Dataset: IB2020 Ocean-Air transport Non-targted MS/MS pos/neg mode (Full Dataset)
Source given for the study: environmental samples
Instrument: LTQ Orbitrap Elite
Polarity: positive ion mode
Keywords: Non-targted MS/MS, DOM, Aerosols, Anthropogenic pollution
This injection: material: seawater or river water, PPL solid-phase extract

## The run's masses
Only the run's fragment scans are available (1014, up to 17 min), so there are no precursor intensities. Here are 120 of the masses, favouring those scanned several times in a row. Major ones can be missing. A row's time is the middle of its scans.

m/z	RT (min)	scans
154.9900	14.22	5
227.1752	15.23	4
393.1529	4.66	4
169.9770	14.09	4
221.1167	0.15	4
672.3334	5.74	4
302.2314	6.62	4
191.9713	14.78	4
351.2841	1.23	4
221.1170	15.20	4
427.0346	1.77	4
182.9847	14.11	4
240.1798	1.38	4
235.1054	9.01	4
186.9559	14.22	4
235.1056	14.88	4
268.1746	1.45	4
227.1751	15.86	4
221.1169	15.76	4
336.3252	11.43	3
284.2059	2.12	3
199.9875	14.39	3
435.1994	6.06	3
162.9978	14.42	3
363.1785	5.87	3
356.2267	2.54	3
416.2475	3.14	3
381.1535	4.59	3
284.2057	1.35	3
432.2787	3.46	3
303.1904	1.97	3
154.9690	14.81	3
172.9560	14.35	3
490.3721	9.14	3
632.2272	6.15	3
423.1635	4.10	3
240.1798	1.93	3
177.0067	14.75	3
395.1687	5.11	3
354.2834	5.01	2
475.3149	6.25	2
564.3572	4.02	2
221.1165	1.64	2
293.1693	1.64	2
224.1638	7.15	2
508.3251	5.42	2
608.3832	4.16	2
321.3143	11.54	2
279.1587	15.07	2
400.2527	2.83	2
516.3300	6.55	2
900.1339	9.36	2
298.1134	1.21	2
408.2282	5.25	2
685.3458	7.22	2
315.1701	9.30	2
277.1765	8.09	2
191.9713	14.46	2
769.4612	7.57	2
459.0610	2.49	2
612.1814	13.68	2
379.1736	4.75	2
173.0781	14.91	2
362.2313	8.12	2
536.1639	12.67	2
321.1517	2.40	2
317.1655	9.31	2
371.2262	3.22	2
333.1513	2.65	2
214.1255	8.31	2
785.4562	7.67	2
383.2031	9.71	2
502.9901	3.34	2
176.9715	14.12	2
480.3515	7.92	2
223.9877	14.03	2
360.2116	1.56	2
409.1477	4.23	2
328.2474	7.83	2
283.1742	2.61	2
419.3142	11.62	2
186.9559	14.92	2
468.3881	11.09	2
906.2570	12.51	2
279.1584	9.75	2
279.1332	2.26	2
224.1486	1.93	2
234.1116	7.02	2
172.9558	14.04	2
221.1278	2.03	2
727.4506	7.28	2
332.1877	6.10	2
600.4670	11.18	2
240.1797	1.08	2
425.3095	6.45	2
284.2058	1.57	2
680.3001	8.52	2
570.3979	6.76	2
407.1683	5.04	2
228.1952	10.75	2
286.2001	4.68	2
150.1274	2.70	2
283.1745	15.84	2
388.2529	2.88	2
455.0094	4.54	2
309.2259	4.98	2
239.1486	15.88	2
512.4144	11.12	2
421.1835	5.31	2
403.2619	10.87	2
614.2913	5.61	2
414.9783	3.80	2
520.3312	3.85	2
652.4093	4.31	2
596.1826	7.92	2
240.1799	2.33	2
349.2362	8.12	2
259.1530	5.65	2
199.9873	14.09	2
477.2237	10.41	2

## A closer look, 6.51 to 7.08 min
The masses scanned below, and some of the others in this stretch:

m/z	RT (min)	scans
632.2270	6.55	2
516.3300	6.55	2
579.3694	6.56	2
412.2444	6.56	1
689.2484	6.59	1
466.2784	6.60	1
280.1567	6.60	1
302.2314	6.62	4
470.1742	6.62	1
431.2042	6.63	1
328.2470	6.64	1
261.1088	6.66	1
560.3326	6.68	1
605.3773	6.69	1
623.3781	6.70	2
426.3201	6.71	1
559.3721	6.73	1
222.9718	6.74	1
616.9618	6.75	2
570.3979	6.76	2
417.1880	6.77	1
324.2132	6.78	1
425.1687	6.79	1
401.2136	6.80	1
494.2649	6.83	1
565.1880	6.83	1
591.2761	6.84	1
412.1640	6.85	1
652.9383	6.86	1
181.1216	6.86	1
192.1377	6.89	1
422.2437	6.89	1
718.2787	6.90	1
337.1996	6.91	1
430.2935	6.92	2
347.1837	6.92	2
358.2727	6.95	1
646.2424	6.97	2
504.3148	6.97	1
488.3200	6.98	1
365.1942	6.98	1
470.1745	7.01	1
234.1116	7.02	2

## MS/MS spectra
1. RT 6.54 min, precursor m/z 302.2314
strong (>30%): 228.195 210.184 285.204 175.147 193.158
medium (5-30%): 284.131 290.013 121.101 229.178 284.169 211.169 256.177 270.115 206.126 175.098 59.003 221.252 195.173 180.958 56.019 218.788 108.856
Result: Best ion formula, uncertain: C16H32NO4+. A better scan would help confirm this.
Peak formulas, by exact mass: 121.101 = C9H13+ | 175.147 = C13H19+ | 193.158 = C13H21O+ | 195.173 = C13H23O+ (C3H9NO3 lost) | 210.184 = C13H24NO+ (C3H8O3 lost) | 228.195 = C13H26NO2+ (C3H6O2 lost) | 229.178 = C13H25O3+ (C3H7NO lost) | 285.204 = C16H29O4+ (NH3 lost)

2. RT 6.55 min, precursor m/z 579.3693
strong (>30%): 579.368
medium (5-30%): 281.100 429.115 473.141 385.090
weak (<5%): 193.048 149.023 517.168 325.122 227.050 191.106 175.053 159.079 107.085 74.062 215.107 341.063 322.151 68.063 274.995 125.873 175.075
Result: Ion formula C27H56NaO11+; adduct and structure open. This ion alone may not settle the call.

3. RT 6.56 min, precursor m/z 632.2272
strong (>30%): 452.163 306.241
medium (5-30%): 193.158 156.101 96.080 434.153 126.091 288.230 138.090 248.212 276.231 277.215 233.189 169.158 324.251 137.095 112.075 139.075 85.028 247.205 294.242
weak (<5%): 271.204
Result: Formula candidates: C26H38N3O15+ 0.08. Precursor loses C6H12O6 to 452.163. By mass alone: 169.158 C11H21O+, 156.101 C8H14NO2+, 139.075 C8H11O2+, 138.090 C8H12NO+, 137.095 C9H13O+, 126.091 C7H12NO+, 112.075 C6H10NO+, 96.080 C6H10N+, 85.028 C4H5O2+.

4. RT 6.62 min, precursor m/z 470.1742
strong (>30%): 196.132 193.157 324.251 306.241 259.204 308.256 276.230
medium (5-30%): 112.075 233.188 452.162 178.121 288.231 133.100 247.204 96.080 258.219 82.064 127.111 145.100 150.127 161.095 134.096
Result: Precursor loses H2O to 452.162. By mass alone: 150.127 C10H16N+, 145.100 C11H13+, 134.096 C9H12N+, 133.100 C10H13+, 127.111 C8H15O+, 112.075 C6H10NO+, 96.080 C6H10N+, 82.064 C5H8N+.

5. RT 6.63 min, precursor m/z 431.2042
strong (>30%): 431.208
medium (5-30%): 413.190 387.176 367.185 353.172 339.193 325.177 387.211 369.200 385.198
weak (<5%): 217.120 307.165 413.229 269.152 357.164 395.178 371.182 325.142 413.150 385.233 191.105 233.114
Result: Precursor loses CH2O2 to 385.198, C2H4O2 to 371.182, C6H10O5 to 269.152.

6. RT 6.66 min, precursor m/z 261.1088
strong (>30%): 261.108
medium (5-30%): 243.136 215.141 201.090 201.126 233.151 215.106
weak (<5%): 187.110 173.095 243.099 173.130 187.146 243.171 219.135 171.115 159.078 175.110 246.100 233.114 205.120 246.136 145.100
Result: Best ion formula, uncertain: C13H18NaO4+. A better scan would help confirm this.

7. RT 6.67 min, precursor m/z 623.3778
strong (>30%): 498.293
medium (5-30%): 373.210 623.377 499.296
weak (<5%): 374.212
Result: Best ion formula, uncertain: C35H51N4O6+.
Peak formulas, by exact mass: 373.210 = C21H29N2O4+ | 498.293 = C28H40N3O5+ (C7H11NO lost) | 623.377 = precursor

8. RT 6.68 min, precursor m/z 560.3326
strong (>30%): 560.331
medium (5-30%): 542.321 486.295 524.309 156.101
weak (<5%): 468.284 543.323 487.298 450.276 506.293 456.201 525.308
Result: Formula candidates: C33H47NNaO5+ 0.20. Precursor loses H2O to 542.321, 2 H2O to 524.309. By mass alone: 156.101 C8H14NO2+.

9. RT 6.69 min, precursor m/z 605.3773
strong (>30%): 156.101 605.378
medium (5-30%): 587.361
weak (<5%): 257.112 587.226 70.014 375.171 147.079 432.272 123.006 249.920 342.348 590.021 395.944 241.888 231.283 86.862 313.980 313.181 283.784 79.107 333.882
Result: Best ion formula, uncertain: C33H53N2O8+.
Peak formulas, by exact mass: 156.101 = C8H14NO2+ | 257.112 = C11H17N2O5+ | 605.378 = precursor

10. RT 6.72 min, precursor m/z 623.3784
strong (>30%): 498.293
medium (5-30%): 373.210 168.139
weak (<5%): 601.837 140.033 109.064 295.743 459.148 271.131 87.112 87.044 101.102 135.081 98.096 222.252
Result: Formula candidates: C35H51N4O6+ 0.09.

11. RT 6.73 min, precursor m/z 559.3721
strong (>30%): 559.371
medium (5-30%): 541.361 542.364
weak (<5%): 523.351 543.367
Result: Best ion formula, uncertain: C32H51N2O6+.
Structure candidates for C32H50N2O6 [M+H]+, most likely first: CC1CC(C)CC(C)C(O)C(C#N)=CC=CCC(C2CCCC2C(=O)N2CCOCC2)OC(=O)CC(O)C(C)C1 0.12 | CC1(C)CC(C(CC(=O)O)NC(=O)CON=C2C=C3CCC4C(CCC5(C)C4CCC5(C)O)C3(C)CC2)CCO1 0.04 | none of these 0.84
Peak formulas, by exact mass: 541.361 = C32H49N2O5+ (H2O lost) | 559.371 = precursor

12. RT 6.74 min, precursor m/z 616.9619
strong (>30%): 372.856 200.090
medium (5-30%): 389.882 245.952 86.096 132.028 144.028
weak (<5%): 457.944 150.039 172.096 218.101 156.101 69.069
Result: By mass alone: 144.028 C5H6NO4+, 86.096 C5H12N+.

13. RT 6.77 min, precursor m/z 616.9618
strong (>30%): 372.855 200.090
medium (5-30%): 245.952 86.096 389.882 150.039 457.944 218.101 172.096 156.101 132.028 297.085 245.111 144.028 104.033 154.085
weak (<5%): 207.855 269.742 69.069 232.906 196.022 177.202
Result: By mass alone: 172.096 C8H14NO3+, 156.101 C8H14NO2+, 154.085 C8H12NO2+, 144.028 C5H6NO4+, 104.033 C3H6NO3+, 86.096 C5H12N+. Often a marker: 86.096 (leucine or isoleucine immonium); isomers are possible.

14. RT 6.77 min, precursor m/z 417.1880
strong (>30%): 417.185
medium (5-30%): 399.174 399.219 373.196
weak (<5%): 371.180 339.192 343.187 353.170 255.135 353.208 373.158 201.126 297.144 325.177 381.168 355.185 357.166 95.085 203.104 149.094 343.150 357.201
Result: Precursor loses CO2 to 373.196, CH2O2 to 371.180, CH2O2 + H2O to 353.170, C2H2O3 to 343.187. By mass alone: 95.085 C7H11+.

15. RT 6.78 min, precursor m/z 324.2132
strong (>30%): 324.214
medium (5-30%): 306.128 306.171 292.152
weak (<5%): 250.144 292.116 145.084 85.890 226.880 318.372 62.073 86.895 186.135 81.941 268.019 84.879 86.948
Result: Ion formula C16H31NNaO4+; adduct and structure open. This ion alone may not settle the call.

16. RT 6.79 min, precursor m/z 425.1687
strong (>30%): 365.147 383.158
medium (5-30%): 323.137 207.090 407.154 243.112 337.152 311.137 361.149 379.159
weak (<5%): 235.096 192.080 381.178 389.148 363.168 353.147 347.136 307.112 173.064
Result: Ion C23H25N2O6+, likely [M+H]+ of C23H24N2O6; structure open. A better scan would help confirm this.
Peak formulas, by exact mass: 207.090 = C14H11N2+ | 243.112 = C14H15N2O2+ (C9H10O4 lost) | 311.137 = C18H19N2O3+ (C5H6O3 lost) | 323.137 = C19H19N2O3+ (C4H6O3 lost) | 337.152 = C20H21N2O3+ (C3H4O3 lost) | 365.147 = C21H21N2O4+ (C2H4O2 lost) | 383.158 = C21H23N2O5+ (C2H2O lost)

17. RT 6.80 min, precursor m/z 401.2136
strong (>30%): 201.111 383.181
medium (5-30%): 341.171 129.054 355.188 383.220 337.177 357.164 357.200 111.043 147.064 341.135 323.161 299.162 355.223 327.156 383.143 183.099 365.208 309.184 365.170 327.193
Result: Ion formula C18H34NaO8+; adduct and structure open. This ion alone may not settle the call.

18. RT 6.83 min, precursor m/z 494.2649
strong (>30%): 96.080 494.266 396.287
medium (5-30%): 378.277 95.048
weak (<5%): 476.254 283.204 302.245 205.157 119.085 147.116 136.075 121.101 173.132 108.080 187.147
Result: Precursor loses H3PO4 to 396.287. By mass alone: 96.080 C6H10N+, 95.048 C6H7O+.

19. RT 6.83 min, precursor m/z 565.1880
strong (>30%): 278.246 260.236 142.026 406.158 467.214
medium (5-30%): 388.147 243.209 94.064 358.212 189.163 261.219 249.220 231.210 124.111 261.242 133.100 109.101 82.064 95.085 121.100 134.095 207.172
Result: By mass alone: 133.100 C10H13+, 124.111 C8H14N+, 109.101 C8H13+, 95.085 C7H11+, 94.064 C6H8N+, 82.064 C5H8N+.

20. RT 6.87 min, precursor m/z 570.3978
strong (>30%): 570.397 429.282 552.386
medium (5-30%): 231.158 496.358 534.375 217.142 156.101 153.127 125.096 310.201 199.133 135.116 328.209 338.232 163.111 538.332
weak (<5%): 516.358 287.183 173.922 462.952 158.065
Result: Ion C31H56NO8+, likely [M+H]+ of C31H55NO8; structure open.
Structure candidates for C31H55NO8 [M+H]+, most likely first: COC1CC2CC(O)CCC2(C)C2CCC3(C)C(C(C)CCC(=O)NCC(O)C(O)C(O)C(O)CO)CCC3C12 0.21 | CC(CCC(=O)N(C)CC(O)C(O)C(O)C(O)CO)C1CCC2C3C(O)CC4CC(O)CCC4(C)C3CCC12C 0.06 | none of these 0.73
Peak formulas, by exact mass: 125.096 = C8H13O+ | 135.116 = C10H15+ | 156.101 = C8H14NO2+ | 163.111 = C11H15O+ | 217.142 = C11H21O4+ | 231.158 = C12H23O4+ | 287.183 = C15H27O5+ | 328.209 = C17H30NO5+ | 429.282 = C23H41O7+ (C8H15NO lost) | 534.375 = C31H52NO6+ (2 H2O lost) | 552.386 = C31H54NO7+ (H2O lost) | 570.397 = precursor

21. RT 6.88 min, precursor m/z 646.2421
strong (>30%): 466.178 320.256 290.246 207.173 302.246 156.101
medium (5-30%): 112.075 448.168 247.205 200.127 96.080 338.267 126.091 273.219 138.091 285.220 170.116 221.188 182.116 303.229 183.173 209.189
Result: Formula candidates: C39H36NO8+ 0.39; C27H40N3O15+ 0.08. Precursor loses C6H12O6 to 466.178. By mass alone: 170.116 C9H16NO2+, 156.101 C8H14NO2+, 138.091 C8H12NO+, 126.091 C7H12NO+, 112.075 C6H10NO+, 96.080 C6H10N+.

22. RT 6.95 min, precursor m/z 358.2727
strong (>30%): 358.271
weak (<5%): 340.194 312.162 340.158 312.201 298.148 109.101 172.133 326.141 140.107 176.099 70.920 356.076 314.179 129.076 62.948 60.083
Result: Best ion formula, uncertain: C23H36NO2+. A better scan would help confirm this.

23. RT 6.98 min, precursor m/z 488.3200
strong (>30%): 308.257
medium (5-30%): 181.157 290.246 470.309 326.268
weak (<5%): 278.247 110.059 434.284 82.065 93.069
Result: A weak lead: HexCer 19:2;O2, C25H45NO8, [M+H]+.
Peak formulas, by exact mass: 181.157 = C12H21O+ | 278.247 = C18H32NO+ | 290.246 = C19H32NO+ (C6H14O7 lost) | 308.257 = C19H34NO2+ (C6H12O6 lost) | 470.309 = C25H44NO7+ (H2O lost)

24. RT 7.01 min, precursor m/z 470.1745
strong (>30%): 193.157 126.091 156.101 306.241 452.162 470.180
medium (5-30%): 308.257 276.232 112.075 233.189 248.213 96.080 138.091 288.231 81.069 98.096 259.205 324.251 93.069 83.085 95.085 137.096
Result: Formula candidates: C22H33NO6PS+ 0.11. Precursor loses H2O to 452.162. By mass alone: 156.101 C8H14NO2+, 138.091 C8H12NO+, 126.091 C7H12NO+, 112.075 C6H10NO+, 98.096 C6H12N+, 96.080 C6H10N+, 95.085 C7H11+, 93.069 C7H9+, 83.085 C6H11+, 81.069 C6H9+.

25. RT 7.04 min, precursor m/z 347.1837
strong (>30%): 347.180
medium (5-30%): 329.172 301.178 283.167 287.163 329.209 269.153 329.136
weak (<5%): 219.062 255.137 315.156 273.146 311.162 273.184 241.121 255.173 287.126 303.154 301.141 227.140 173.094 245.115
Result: Formula candidates: C20H27O5+ 0.91. Assuming C20H27O5+: fragment formulas: 329.172 C20H25O4+, 311.162 C20H23O3+, 301.178 C19H25O3+, 301.141 C18H21O4+, 287.163 C18H23O3+, 287.126 C17H19O4+, 283.167 C19H23O2+, 273.184 C18H25O2+, 269.153 C18H21O2+, 255.173 C18H23O+, 255.137 C17H19O2+, 245.115 C15H17O3+, 241.121 C16H17O2+, 173.094 C12H13O+. Precursor loses H2O to 329.172, CH2O2 to 301.178, C2H4O2 to 287.163, CH2O2 + H2O to 283.167.

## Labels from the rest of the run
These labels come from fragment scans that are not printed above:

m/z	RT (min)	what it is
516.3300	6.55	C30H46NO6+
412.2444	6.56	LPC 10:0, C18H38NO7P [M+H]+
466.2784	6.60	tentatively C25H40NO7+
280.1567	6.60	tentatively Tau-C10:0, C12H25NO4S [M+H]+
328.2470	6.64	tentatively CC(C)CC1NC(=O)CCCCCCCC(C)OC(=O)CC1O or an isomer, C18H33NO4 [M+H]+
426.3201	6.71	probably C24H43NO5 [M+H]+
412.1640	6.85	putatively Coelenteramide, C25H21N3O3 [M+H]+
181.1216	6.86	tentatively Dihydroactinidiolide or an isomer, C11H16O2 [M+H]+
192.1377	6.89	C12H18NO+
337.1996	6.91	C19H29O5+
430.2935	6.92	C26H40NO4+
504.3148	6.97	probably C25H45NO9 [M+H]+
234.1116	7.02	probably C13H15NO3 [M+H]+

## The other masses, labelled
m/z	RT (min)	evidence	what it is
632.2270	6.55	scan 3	not assigned
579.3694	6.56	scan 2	probably C27H56NaO11+
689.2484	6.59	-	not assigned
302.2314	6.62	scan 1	tentatively C16H32NO4+
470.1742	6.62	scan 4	not assigned
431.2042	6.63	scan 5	not assigned
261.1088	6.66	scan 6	tentatively C13H18NaO4+
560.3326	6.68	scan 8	not assigned
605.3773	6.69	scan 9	tentatively C33H53N2O8+
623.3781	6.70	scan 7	tentatively C35H51N4O6+
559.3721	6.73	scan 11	tentatively C32H51N2O6+
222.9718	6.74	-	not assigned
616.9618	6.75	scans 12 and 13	not assigned
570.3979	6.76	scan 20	probably C31H55NO8 [M+H]+
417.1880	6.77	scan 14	not assigned
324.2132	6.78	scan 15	probably C16H31NNaO4+
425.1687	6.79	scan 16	probably C23H24N2O6 [M+H]+
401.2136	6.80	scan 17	probably C18H34NaO8+
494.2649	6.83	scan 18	not assigned
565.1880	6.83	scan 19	not assigned
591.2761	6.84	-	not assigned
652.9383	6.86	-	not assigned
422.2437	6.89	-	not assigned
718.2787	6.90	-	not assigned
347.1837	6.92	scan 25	not assigned
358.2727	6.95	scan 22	tentatively C23H36NO2+
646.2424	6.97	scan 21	not assigned
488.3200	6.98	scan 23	tentatively HexCer 19:2;O2, C25H45NO8 [M+H]+
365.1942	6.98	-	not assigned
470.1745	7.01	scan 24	not assigned